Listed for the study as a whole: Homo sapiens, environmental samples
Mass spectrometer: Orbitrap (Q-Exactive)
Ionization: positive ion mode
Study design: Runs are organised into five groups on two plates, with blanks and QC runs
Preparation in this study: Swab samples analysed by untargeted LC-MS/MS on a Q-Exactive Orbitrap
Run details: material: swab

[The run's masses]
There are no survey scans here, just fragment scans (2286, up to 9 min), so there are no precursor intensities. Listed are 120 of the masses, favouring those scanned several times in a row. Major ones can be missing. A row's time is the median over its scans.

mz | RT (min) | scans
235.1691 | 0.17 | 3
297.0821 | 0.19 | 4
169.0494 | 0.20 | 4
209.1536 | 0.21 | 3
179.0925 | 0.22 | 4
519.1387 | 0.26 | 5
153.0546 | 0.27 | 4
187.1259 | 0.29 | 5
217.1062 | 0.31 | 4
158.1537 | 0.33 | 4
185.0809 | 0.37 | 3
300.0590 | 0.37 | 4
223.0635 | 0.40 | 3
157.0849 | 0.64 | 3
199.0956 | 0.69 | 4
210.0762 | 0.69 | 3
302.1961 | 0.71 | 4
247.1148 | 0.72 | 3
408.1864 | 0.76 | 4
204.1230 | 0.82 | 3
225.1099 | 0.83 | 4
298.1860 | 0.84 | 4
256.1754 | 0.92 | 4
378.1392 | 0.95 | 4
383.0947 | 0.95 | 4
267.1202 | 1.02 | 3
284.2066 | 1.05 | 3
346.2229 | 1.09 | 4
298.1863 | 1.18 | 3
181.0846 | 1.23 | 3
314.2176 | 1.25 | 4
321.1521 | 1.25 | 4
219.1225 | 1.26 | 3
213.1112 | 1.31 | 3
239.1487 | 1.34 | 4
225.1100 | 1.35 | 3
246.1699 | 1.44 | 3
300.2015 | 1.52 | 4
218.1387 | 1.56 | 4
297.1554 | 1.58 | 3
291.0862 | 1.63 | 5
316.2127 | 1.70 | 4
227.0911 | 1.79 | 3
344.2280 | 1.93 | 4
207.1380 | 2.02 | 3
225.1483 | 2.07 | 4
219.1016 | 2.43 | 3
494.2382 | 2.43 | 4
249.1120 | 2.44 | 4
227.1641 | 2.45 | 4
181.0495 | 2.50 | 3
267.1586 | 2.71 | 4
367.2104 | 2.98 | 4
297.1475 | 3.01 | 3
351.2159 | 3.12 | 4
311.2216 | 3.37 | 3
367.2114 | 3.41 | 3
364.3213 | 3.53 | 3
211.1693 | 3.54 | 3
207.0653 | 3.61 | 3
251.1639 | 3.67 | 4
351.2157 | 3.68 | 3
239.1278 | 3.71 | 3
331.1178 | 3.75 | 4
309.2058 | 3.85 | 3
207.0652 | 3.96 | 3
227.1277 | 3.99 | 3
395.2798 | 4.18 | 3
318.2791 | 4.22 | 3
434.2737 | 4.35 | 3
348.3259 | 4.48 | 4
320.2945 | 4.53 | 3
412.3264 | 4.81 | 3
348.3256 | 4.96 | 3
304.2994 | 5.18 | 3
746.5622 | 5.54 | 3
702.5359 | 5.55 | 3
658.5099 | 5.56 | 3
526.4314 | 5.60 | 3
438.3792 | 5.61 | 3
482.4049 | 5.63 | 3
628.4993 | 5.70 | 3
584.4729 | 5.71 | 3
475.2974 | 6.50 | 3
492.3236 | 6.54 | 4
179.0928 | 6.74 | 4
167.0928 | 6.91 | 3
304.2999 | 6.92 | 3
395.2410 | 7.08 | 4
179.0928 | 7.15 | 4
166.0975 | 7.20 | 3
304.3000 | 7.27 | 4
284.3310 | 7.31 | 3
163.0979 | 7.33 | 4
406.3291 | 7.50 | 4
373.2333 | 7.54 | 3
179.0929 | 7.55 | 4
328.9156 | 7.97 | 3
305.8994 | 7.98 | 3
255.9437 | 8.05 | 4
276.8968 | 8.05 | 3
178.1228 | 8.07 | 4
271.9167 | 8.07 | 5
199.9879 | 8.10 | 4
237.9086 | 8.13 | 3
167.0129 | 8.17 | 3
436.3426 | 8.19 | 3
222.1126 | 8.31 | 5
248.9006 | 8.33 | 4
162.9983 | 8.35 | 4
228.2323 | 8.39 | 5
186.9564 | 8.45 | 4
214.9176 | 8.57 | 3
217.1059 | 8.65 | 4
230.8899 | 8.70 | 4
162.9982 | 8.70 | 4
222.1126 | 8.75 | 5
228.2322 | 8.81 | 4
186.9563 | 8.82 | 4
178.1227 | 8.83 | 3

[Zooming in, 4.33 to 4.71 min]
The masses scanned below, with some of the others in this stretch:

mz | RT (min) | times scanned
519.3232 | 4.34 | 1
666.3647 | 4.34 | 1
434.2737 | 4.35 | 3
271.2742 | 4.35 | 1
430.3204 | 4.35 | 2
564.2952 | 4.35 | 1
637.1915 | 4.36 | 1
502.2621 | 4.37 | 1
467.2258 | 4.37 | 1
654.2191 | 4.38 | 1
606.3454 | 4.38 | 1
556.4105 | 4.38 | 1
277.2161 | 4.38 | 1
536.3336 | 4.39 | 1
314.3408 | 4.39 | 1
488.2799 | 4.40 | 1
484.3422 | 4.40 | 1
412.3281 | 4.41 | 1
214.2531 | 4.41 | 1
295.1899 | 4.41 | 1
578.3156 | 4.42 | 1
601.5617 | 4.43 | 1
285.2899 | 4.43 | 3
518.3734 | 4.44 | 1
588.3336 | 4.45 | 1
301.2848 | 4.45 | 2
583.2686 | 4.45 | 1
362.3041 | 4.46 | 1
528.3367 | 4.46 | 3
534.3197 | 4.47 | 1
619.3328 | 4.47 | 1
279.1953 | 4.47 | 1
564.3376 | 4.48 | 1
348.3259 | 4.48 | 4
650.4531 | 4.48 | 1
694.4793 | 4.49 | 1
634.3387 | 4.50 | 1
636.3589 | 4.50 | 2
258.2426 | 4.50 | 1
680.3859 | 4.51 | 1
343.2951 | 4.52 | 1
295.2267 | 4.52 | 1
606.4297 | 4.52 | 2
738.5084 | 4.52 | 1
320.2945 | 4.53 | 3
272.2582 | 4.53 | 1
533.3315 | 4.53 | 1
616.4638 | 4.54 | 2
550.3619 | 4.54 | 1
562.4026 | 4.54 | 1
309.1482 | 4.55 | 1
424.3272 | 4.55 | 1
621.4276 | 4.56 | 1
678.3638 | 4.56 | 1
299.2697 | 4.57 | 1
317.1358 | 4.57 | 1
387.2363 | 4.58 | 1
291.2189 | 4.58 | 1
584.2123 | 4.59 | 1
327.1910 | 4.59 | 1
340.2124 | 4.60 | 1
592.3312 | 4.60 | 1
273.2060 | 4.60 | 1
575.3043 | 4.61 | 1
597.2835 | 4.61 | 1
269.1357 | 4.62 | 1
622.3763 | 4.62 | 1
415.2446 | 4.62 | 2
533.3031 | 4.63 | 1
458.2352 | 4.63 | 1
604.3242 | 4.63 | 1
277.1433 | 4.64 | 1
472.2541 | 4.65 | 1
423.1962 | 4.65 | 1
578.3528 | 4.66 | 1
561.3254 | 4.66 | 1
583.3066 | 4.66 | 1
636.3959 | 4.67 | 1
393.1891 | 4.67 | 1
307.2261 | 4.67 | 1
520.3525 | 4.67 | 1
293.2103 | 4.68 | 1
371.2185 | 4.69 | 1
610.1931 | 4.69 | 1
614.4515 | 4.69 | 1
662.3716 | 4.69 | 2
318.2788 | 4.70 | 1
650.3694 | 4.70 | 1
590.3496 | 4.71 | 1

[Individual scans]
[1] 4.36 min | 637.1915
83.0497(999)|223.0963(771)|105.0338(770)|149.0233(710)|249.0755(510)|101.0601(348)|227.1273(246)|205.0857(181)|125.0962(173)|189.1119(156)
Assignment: The ion is C33H33O13+. This ion alone may not settle the call.
Peak formulas, by exact mass: 83.0497 = C5H7O+; 101.0601 = C5H9O2+; 105.0338 = C7H5O+; 125.0962 = C8H13O+; 149.0233 = C8H5O3+; 189.1119 = C9H17O4+; 205.0857 = C12H13O3+; 223.0963 = C12H15O4+; 227.1273 = C12H19O4+; 249.0755 = C13H13O5+

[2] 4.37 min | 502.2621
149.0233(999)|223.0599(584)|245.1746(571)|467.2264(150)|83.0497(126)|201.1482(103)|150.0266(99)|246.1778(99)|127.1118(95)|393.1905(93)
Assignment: Best ion formula, uncertain: C22H41NNaO10+. This ion alone may not settle the call.
Peak formulas, by exact mass: 83.0497 = C5H7O+; 127.1118 = C8H15O+; 149.0233 = C8H5O3+; 201.1482 = C11H21O3+; 223.0599 = C11H11O5+; 245.1746 = C13H25O4+

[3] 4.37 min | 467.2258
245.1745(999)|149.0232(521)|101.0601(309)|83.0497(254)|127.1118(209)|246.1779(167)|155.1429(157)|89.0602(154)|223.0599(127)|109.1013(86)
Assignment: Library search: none. Ranked ion formulas (unconfirmed): C24H35O9+, score 0.16. Low-mass fragments fit 127.1118 C8H15O+, 109.1013 C8H13+, 101.0601 C5H9O2+, 89.0602 C4H9O2+, 83.0497 C5H7O+.

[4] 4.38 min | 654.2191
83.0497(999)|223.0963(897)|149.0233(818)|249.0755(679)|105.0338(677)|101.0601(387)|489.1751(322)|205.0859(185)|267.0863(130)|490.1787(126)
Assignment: Ion C33H36NO13+, likely [M+NH4]+ of C33H32O13; structure open.
Peak formulas, by exact mass: 83.0497 = C5H7O+; 101.0601 = C5H9O2+; 105.0338 = C7H5O+; 149.0233 = C8H5O3+; 205.0859 = C12H13O3+; 223.0963 = C12H15O4+; 249.0755 = C13H13O5+; 267.0863 = C13H15O6+; 489.1751 = C25H29O10+

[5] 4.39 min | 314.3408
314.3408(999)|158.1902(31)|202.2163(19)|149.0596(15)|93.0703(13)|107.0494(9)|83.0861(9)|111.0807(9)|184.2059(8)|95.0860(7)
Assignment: The ion is C20H44NO+.
Peak formulas, by exact mass: 83.0861 = C6H11+; 95.0860 = C7H11+; 158.1902 = C10H24N+; 184.2059 = C12H26N+; 202.2163 = C12H28NO+; 314.3408 = C20H44NO+ (precursor)
Chance of each structure for C20H44NO [M]+: CCCCCCCC[N+](C)(C)CCCCCCCCCCO (in silico) (10%); 2-hydroxydecyl-dimethyl-octylazanium, CCCCCCCCC(O)C[N+](C)(C)CCCCCCCC (5%); other (85%)

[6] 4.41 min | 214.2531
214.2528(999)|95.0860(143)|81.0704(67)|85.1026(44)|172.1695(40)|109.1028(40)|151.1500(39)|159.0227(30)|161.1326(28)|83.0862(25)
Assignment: Best ion formula, uncertain: C14H32N+.

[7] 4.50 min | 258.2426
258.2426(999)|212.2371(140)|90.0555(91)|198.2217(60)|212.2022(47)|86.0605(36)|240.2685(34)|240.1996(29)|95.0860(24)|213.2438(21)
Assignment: Ion C15H32NO2+, likely [M+H]+ of C15H31NO2; structure open.
Peak formulas, by exact mass: 86.0605 = C4H8NO+; 90.0555 = C3H8NO2+; 95.0860 = C7H11+; 198.2217 = C13H28N+ (C2H4O2 lost); 212.2371 = C14H30N+ (CH2O2 lost); 258.2426 = C15H32NO2+ (precursor)

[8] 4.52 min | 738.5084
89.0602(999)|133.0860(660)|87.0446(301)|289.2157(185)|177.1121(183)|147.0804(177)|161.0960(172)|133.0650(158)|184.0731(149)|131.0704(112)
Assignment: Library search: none. No formula scored well. Low-mass fragments fit 131.0704 C6H11O3+, 89.0602 C4H9O2+, 87.0446 C4H7O2+.

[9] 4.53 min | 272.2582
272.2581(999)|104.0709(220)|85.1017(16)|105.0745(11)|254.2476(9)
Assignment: Likely 2-(Dodecyldimethylammonio)acetate, CCCCCCCCCCCC[N+](C)(C)CC(=O)[O-] or a close isomer (C16H33NO2, [M+H]+). Class: Carboxylic acids and derivatives.
Peak formulas, by exact mass: 85.1017 = C6H13+; 104.0709 = C4H10NO2+; 254.2476 = C16H32NO+ (H2O lost); 272.2581 = C16H34NO2+ (precursor)

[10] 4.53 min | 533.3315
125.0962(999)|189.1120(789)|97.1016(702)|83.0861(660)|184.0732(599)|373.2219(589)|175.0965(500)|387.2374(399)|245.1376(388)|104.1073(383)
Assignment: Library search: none. No formula scored well. Low-mass fragments fit 125.0962 C8H13O+, 104.1073 C5H14NO+, 97.1016 C7H13+, 83.0861 C6H11+.

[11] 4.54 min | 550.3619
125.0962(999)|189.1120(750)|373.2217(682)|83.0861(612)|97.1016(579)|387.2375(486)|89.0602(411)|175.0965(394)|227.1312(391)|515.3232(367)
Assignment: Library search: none. No formula scored well. Low-mass fragments fit 125.0962 C8H13O+, 97.1016 C7H13+, 89.0602 C4H9O2+, 83.0861 C6H11+.

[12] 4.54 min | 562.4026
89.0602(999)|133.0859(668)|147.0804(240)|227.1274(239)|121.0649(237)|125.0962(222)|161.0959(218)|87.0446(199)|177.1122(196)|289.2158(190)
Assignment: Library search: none. No formula scored well. Low-mass fragments fit 125.0962 C8H13O+, 121.0649 C8H9O+, 89.0602 C4H9O2+, 87.0446 C4H7O2+.

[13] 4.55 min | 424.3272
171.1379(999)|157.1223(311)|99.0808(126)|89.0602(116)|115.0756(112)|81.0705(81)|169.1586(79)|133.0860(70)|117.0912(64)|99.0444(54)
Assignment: Best ion formula, uncertain: C21H46NO7+. A better scan would help confirm this.
Peak formulas, by exact mass: 81.0705 = C6H9+; 89.0602 = C4H9O2+; 99.0444 = C5H7O2+; 99.0808 = C6H11O+; 115.0756 = C6H11O2+; 117.0912 = C6H13O2+; 157.1223 = C9H17O2+; 169.1586 = C11H21O+; 171.1379 = C10H19O2+
Chance of each structure for C21H42O7 [M+NH4]+: C=CCOCC(C)OCC(C)OCC(C)OCC(C)OCC(C)OCC(C)O (11%); C=CCOCCCOCCCOCCCOCCCOCCCOCCCO (in silico) (3%); other (86%)

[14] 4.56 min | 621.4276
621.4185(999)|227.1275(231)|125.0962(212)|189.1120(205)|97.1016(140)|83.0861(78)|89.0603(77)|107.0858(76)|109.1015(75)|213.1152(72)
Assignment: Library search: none. No formula scored well. Low-mass fragments fit 125.0962 C8H13O+, 109.1015 C8H13+, 107.0858 C8H11+, 97.1016 C7H13+, 89.0603 C4H9O2+, 83.0861 C6H11+.

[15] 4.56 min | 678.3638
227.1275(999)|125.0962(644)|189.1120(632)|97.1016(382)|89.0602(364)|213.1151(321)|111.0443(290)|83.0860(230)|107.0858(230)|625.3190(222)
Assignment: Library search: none. Ranked ion formulas (unconfirmed): C39H52NO9+, score 0.36. Low-mass fragments fit 125.0962 C8H13O+, 111.0443 C6H7O2+, 107.0858 C8H11+, 97.1016 C7H13+, 89.0602 C4H9O2+, 83.0860 C6H11+.

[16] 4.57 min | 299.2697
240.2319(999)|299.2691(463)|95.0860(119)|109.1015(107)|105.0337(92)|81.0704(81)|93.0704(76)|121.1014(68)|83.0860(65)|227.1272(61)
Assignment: Best ion formula, uncertain: C17H35N2O2+.
Peak formulas, by exact mass: 81.0704 = C6H9+; 83.0860 = C6H11+; 93.0704 = C7H9+; 95.0860 = C7H11+; 105.0337 = C7H5O+; 109.1015 = C8H13+; 121.1014 = C9H13+; 240.2319 = C15H30NO+ (C2H5NO lost); 299.2691 = C17H35N2O2+ (precursor)

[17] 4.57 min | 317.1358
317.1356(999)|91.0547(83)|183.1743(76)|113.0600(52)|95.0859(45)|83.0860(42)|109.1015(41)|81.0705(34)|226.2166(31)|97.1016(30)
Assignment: Ion C16H22NaO5+, likely [M+Na]+ of C16H22O5; structure open.
Peak formulas, by exact mass: 81.0705 = C6H9+; 83.0860 = C6H11+; 91.0547 = C7H7+; 95.0859 = C7H11+; 97.1016 = C7H13+; 109.1015 = C8H13+; 113.0600 = C6H9O2+; 317.1356 = C16H22NaO5+ (precursor)

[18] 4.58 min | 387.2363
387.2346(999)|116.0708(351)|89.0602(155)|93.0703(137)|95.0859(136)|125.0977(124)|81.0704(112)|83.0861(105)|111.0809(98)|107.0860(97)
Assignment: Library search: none. No formula scored well. Low-mass fragments fit 116.0708 C5H10NO2+, 111.0809 C7H11O+, 107.0860 C8H11+, 95.0859 C7H11+, 93.0703 C7H9+, 89.0602 C4H9O2+, 83.0861 C6H11+, 81.0704 C6H9+.

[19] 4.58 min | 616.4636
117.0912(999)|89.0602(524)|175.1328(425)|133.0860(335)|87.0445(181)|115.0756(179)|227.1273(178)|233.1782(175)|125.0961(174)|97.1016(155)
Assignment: Tentatively PPG (10), CC(O)COC(C)COC(C)COC(C)COC(C)COC(C)COC(C)COC(C)COC(C)COC(C)CO or a related isomer (C30H62O11, [M+NH4]+).
Peak formulas, by exact mass: 87.0445 = C4H7O2+; 89.0602 = C4H9O2+; 97.1016 = C7H13+; 115.0756 = C6H11O2+; 117.0912 = C6H13O2+; 125.0961 = C8H13O+; 175.1328 = C9H19O3+; 227.1273 = C12H19O4+; 233.1782 = C15H23NO+•
Chance of each structure for C30H62O11 [M+NH4]+: PPG (10), CC(O)COC(C)COC(C)COC(C)COC(C)COC(C)COC(C)COC(C)COC(C)COC(C)CO (18%); other (82%)

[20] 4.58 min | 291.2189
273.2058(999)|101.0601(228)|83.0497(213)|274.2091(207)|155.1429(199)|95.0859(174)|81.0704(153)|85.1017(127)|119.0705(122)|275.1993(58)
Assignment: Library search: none. No formula scored well. Low-mass fragments fit 101.0601 C5H9O2+, 85.1017 C6H13+, 83.0497 C5H7O+, 81.0704 C6H9+.

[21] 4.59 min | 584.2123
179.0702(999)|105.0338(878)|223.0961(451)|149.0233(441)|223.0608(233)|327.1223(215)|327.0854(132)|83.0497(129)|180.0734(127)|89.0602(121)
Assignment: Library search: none. No formula scored well. Low-mass fragments fit 89.0602 C4H9O2+, 83.0497 C5H7O+.

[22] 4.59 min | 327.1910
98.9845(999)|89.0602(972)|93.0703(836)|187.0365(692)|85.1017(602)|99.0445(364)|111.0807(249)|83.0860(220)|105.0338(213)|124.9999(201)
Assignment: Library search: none. No formula scored well. Low-mass fragments fit 111.0807 C7H11O+, 99.0445 C5H7O2+, 93.0703 C7H9+, 89.0602 C4H9O2+, 85.1017 C6H13+, 83.0860 C6H11+.

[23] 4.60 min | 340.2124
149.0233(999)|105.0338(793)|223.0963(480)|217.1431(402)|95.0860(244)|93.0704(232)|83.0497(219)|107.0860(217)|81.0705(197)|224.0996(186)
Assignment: Best ion formula, uncertain: C18H30NO5+.
Peak formulas, by exact mass: 81.0705 = C6H9+; 83.0497 = C5H7O+; 93.0704 = C7H9+; 95.0860 = C7H11+; 105.0338 = C7H5O+; 107.0860 = C8H11+; 149.0233 = C8H5O3+; 217.1431 = C11H21O4+; 223.0963 = C12H15O4+

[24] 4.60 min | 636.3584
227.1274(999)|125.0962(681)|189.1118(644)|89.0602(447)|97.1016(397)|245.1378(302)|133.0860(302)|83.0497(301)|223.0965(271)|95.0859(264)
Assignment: Best ion formula, uncertain: C30H54NO13+.
Peak formulas, by exact mass: 83.0497 = C5H7O+; 89.0602 = C4H9O2+; 95.0859 = C7H11+; 97.1016 = C7H13+; 125.0962 = C8H13O+; 189.1118 = C9H17O4+; 223.0965 = C12H15O4+; 227.1274 = C12H19O4+; 245.1378 = C12H21O5+

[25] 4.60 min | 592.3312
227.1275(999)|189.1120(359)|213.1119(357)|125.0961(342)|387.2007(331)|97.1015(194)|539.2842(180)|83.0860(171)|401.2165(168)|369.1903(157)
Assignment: Best ion formula, uncertain: C28H50NO12+.
Peak formulas, by exact mass: 83.0860 = C6H11+; 97.1015 = C7H13+; 125.0961 = C8H13O+; 189.1120 = C9H17O4+; 213.1119 = C11H17O4+; 227.1275 = C12H19O4+; 369.1903 = C19H29O7+; 387.2007 = C19H31O8+; 401.2165 = C20H33O8+; 539.2842 = C28H43O10+ (2 H2O + NH3 lost)

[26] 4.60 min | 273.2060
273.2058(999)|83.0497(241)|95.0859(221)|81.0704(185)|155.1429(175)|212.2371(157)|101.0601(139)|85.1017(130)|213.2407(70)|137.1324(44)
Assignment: Ion C15H29O4+, likely [M+H]+ of C15H28O4; structure open.
Peak formulas, by exact mass: 81.0704 = C6H9+; 83.0497 = C5H7O+; 85.1017 = C6H13+; 95.0859 = C7H11+; 101.0601 = C5H9O2+; 137.1324 = C10H17+; 155.1429 = C10H19O+; 273.2058 = C15H29O4+ (precursor)

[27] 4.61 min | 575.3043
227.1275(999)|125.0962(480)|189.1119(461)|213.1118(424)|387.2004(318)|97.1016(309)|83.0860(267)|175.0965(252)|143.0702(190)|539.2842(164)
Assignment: Best ion formula, uncertain: C28H47O12+.
Peak formulas, by exact mass: 83.0860 = C6H11+; 97.1016 = C7H13+; 125.0962 = C8H13O+; 143.0702 = C7H11O3+; 175.0965 = C8H15O4+; 189.1119 = C9H17O4+; 213.1118 = C11H17O4+; 227.1275 = C12H19O4+; 387.2004 = C19H31O8+; 539.2842 = C28H43O10+ (2 H2O lost)

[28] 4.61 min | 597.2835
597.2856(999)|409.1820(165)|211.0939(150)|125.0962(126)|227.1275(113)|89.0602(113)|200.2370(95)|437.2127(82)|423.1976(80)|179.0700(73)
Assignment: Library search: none. No formula scored well. Low-mass fragments fit 125.0962 C8H13O+, 89.0602 C4H9O2+.

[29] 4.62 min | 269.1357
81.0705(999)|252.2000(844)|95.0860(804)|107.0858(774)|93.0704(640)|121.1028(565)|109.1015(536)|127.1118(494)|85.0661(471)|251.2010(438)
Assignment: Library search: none. No formula scored well. Low-mass fragments fit 127.1118 C8H15O+, 109.1015 C8H13+, 107.0858 C8H11+, 95.0860 C7H11+, 93.0704 C7H9+, 81.0705 C6H9+.

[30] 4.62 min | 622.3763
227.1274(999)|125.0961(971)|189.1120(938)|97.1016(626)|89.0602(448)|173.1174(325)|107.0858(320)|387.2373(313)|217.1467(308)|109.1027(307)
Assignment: Best ion formula, uncertain: C30H56NO12+. A better scan would help confirm this.
Peak formulas, by exact mass: 89.0602 = C4H9O2+; 97.1016 = C7H13+; 107.0858 = C8H11+; 125.0961 = C8H13O+; 173.1174 = C9H17O3+; 189.1120 = C9H17O4+; 217.1467 = C14H19NO+•; 227.1274 = C12H19O4+; 387.2373 = C20H35O7+

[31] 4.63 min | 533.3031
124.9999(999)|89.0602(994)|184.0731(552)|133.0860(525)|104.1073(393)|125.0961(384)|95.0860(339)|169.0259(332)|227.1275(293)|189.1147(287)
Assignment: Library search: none. No formula scored well. Low-mass fragments fit 125.0961 C8H13O+, 104.1073 C5H14NO+, 95.0860 C7H11+, 89.0602 C4H9O2+.

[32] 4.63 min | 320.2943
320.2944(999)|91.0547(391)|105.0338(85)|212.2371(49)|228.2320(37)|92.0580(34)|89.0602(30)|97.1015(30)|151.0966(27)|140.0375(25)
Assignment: Ion C21H38NO+, likely [M]+ of C21H38NO; structure open. Class: Benzene and substituted derivatives.
Peak formulas, by exact mass: 91.0547 = C7H7+; 97.1015 = C7H13+; 105.0338 = C7H5O+; 212.2371 = C14H30N+; 228.2320 = C14H30NO+ (C7H8 lost); 320.2944 = C21H38NO+ (precursor)
Chance of each structure for C21H38NO [M]+: benzyl-(2-hydroxydodecyl)-dimethylazanium, CCCCCCCCCCC(O)C[N+](C)(C)Cc1ccccc1 (41%); other (59%)

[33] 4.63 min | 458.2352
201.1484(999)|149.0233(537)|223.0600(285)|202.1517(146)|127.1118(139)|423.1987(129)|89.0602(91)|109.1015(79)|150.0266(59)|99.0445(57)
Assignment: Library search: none. No formula scored well. Precursor loses H2O + NH3 to 423.1987. Low-mass fragments fit 127.1118 C8H15O+, 109.1015 C8H13+, 99.0445 C5H7O2+, 89.0602 C4H9O2+.

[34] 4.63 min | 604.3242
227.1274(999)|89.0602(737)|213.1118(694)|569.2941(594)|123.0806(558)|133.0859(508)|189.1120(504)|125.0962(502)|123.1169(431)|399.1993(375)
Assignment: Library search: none. No formula scored well. Low-mass fragments fit 125.0962 C8H13O+, 123.1169 C9H15+, 123.0806 C8H11O+, 89.0602 C4H9O2+.

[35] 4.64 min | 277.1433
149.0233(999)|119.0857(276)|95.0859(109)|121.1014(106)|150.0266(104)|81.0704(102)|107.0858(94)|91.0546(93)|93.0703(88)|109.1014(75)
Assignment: Best ion formula, uncertain: C16H21O4+. The call may need more than this one scan.
Peak formulas, by exact mass: 81.0704 = C6H9+; 91.0546 = C7H7+; 93.0703 = C7H9+; 95.0859 = C7H11+; 107.0858 = C8H11+; 109.1014 = C8H13+; 119.0857 = C9H11+; 121.1014 = C9H13+; 149.0233 = C8H5O3+

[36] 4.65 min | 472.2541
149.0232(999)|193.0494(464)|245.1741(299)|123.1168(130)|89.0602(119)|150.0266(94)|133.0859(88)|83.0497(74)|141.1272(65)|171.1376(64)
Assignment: Best ion formula, uncertain: C23H38NO9+.
Peak formulas, by exact mass: 83.0497 = C5H7O+; 89.0602 = C4H9O2+; 123.1168 = C9H15+; 141.1272 = C9H17O+; 149.0232 = C8H5O3+; 171.1376 = C10H19O2+; 193.0494 = C10H9O4+; 245.1741 = C13H25O4+

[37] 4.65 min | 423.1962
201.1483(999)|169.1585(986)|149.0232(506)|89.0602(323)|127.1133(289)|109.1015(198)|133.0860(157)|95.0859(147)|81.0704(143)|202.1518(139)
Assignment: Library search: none. No formula scored well. Low-mass fragments fit 109.1015 C8H13+, 95.0859 C7H11+, 89.0602 C4H9O2+, 81.0704 C6H9+.

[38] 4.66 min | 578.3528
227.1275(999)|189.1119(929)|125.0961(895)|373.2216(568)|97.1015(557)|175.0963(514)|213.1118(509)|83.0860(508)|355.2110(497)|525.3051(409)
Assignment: Best ion formula, uncertain: C28H52NO11+.
Peak formulas, by exact mass: 83.0860 = C6H11+; 97.1015 = C7H13+; 125.0961 = C8H13O+; 175.0963 = C8H15O4+; 189.1119 = C9H17O4+; 213.1118 = C11H17O4+; 227.1275 = C12H19O4+; 355.2110 = C19H31O6+; 373.2216 = C19H33O7+; 525.3051 = C28H45O9+ (2 H2O + NH3 lost)

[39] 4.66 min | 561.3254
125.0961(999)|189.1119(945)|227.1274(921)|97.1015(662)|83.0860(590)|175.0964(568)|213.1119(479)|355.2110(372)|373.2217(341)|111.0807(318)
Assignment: Best ion formula, uncertain: C28H49O11+.
Peak formulas, by exact mass: 83.0860 = C6H11+; 97.1015 = C7H13+; 111.0807 = C7H11O+; 125.0961 = C8H13O+; 175.0964 = C8H15O4+; 189.1119 = C9H17O4+; 213.1119 = C11H17O4+; 227.1274 = C12H19O4+; 355.2110 = C19H31O6+; 373.2217 = C19H33O7+

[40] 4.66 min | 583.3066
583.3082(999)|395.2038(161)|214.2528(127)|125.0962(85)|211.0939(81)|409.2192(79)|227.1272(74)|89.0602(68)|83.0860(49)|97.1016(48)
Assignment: Best ion formula, uncertain: C28H48NaO11+.
Peak formulas, by exact mass: 83.0860 = C6H11+; 89.0602 = C4H9O2+; 97.1016 = C7H13+; 125.0962 = C8H13O+; 211.0939 = C9H16NaO4+; 227.1272 = C12H19O4+; 395.2038 = C19H32NaO7+; 409.2192 = C20H34NaO7+; 583.3082 = C28H48NaO11+ (precursor)

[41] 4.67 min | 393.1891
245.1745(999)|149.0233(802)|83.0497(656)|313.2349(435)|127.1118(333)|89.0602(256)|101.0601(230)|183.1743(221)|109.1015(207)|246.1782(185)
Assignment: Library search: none. Ranked ion formulas (unconfirmed): C21H29O7+, score 0.11. Low-mass fragments fit 127.1118 C8H15O+, 109.1015 C8H13+, 101.0601 C5H9O2+, 89.0602 C4H9O2+, 83.0497 C5H7O+.

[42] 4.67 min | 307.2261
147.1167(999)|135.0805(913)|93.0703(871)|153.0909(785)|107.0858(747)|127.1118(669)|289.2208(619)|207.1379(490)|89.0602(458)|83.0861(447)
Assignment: Ion C19H31O3+, likely [M+H]+ of C19H30O3; structure open.
Peak formulas, by exact mass: 83.0861 = C6H11+; 93.0703 = C7H9+; 107.0858 = C8H11+; 127.1118 = C8H15O+; 135.0805 = C9H11O+; 147.1167 = C11H15+; 153.0909 = C9H13O2+; 207.1379 = C13H19O2+

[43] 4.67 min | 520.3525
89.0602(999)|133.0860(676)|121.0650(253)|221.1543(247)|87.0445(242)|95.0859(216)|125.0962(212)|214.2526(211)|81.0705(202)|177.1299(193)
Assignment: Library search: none. No formula scored well. Low-mass fragments fit 125.0962 C8H13O+, 121.0650 C8H9O+, 95.0859 C7H11+, 89.0602 C4H9O2+, 87.0445 C4H7O2+, 81.0705 C6H9+.

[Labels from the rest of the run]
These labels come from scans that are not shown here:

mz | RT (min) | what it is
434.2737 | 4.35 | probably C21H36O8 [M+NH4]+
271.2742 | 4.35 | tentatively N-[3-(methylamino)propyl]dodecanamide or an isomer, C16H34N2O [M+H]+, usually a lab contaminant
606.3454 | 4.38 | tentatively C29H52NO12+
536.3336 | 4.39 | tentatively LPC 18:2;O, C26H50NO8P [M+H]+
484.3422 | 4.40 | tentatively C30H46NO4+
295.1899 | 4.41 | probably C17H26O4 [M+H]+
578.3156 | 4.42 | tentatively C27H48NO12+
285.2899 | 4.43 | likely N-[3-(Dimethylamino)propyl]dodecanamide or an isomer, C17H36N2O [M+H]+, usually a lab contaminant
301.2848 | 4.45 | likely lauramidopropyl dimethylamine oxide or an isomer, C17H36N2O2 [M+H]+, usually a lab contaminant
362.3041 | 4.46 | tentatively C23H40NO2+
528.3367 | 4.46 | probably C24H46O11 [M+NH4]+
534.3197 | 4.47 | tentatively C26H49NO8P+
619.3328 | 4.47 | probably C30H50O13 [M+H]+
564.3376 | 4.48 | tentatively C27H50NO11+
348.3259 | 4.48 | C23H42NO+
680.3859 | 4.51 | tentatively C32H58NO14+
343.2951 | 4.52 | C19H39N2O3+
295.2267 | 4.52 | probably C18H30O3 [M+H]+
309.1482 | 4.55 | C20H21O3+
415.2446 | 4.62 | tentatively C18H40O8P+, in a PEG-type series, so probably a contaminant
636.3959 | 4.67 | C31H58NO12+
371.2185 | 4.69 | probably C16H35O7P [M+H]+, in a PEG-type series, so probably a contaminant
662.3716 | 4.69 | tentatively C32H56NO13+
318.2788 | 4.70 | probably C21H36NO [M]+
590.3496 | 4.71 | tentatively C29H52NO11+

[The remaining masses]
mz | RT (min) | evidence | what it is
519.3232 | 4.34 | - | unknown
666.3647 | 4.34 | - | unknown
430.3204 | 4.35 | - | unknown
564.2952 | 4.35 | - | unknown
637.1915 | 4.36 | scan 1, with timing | probably [M+H]+ of the molecule that gives 654.2191 (C33H32O13)
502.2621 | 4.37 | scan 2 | tentatively C22H41NNaO10+
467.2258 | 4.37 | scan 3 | unknown
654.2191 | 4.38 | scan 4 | probably C33H32O13 [M+NH4]+
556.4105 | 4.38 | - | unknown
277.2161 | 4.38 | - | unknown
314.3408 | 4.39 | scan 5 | C20H44NO+
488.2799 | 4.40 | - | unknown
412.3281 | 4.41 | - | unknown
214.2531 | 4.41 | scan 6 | tentatively C14H32N+
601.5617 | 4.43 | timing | probably [2M+H]+ of the molecule that gives 301.2848 (likely lauramidopropyl dimethylamine oxide or an isomer), usually a lab contaminant
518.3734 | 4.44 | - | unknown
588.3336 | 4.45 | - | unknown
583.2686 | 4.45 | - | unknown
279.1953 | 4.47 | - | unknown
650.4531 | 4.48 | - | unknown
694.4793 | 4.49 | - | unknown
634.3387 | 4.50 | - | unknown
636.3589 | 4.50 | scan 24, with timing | probably [M+NH4]+ of the molecule that gives 619.3328 (C30H50O13)
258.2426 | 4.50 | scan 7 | probably C15H31NO2 [M+H]+
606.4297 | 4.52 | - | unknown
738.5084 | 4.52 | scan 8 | unknown
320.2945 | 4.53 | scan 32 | probably C21H38NO [M]+
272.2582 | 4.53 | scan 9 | likely 2-(Dodecyldimethylammonio)acetate or an isomer, C16H33NO2 [M+H]+, usually a lab contaminant
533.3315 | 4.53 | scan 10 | unknown
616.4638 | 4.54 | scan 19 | tentatively PPG (10) or an isomer, C30H62O11 [M+NH4]+, usually a lab contaminant
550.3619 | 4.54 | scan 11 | unknown
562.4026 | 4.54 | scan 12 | unknown
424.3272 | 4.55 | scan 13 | tentatively C21H46NO7+
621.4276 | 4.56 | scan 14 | unknown
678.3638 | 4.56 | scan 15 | unknown
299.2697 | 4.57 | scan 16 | tentatively C17H35N2O2+
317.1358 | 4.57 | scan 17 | probably C16H22O5 [M+Na]+
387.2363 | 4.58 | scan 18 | unknown
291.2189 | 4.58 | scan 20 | unknown
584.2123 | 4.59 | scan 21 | unknown
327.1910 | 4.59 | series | probably a PEG-type polymer or detergent, one of a series with steps of C2H4O
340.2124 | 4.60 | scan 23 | tentatively C18H30NO5+
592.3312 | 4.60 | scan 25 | tentatively C28H50NO12+
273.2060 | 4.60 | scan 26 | probably C15H28O4 [M+H]+
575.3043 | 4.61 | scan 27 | tentatively C28H47O12+
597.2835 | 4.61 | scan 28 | unknown
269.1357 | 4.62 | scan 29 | unknown
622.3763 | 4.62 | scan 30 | tentatively C30H56NO12+
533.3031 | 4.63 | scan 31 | unknown
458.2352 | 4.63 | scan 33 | unknown
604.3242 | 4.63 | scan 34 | unknown
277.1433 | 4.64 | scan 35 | tentatively C16H21O4+
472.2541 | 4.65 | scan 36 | tentatively C23H38NO9+
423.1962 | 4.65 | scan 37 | unknown
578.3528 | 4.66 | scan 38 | tentatively C28H52NO11+
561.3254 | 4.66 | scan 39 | tentatively C28H49O11+
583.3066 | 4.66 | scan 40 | tentatively C28H48NaO11+
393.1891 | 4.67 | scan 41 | unknown
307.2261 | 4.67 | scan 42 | probably C19H30O3 [M+H]+
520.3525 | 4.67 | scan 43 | unknown
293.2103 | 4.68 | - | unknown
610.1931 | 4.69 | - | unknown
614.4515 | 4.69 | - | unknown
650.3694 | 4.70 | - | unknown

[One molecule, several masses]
- At 4.38 min, 2 masses probably come from one molecule, C33H32O13: 654.2191 [M+NH4]+ and 637.1915 [M+H]+.
- At 4.45 min, 2 masses probably come from one molecule, likely lauramidopropyl dimethylamine oxide or an isomer (C17H36N2O2), usually a lab contaminant: 301.2848 [M+H]+ and 601.5617 [2M+H]+.
- At 4.47 min, 2 masses probably come from one molecule, C30H50O13: 619.3328 [M+H]+ and 636.3589 [M+NH4]+.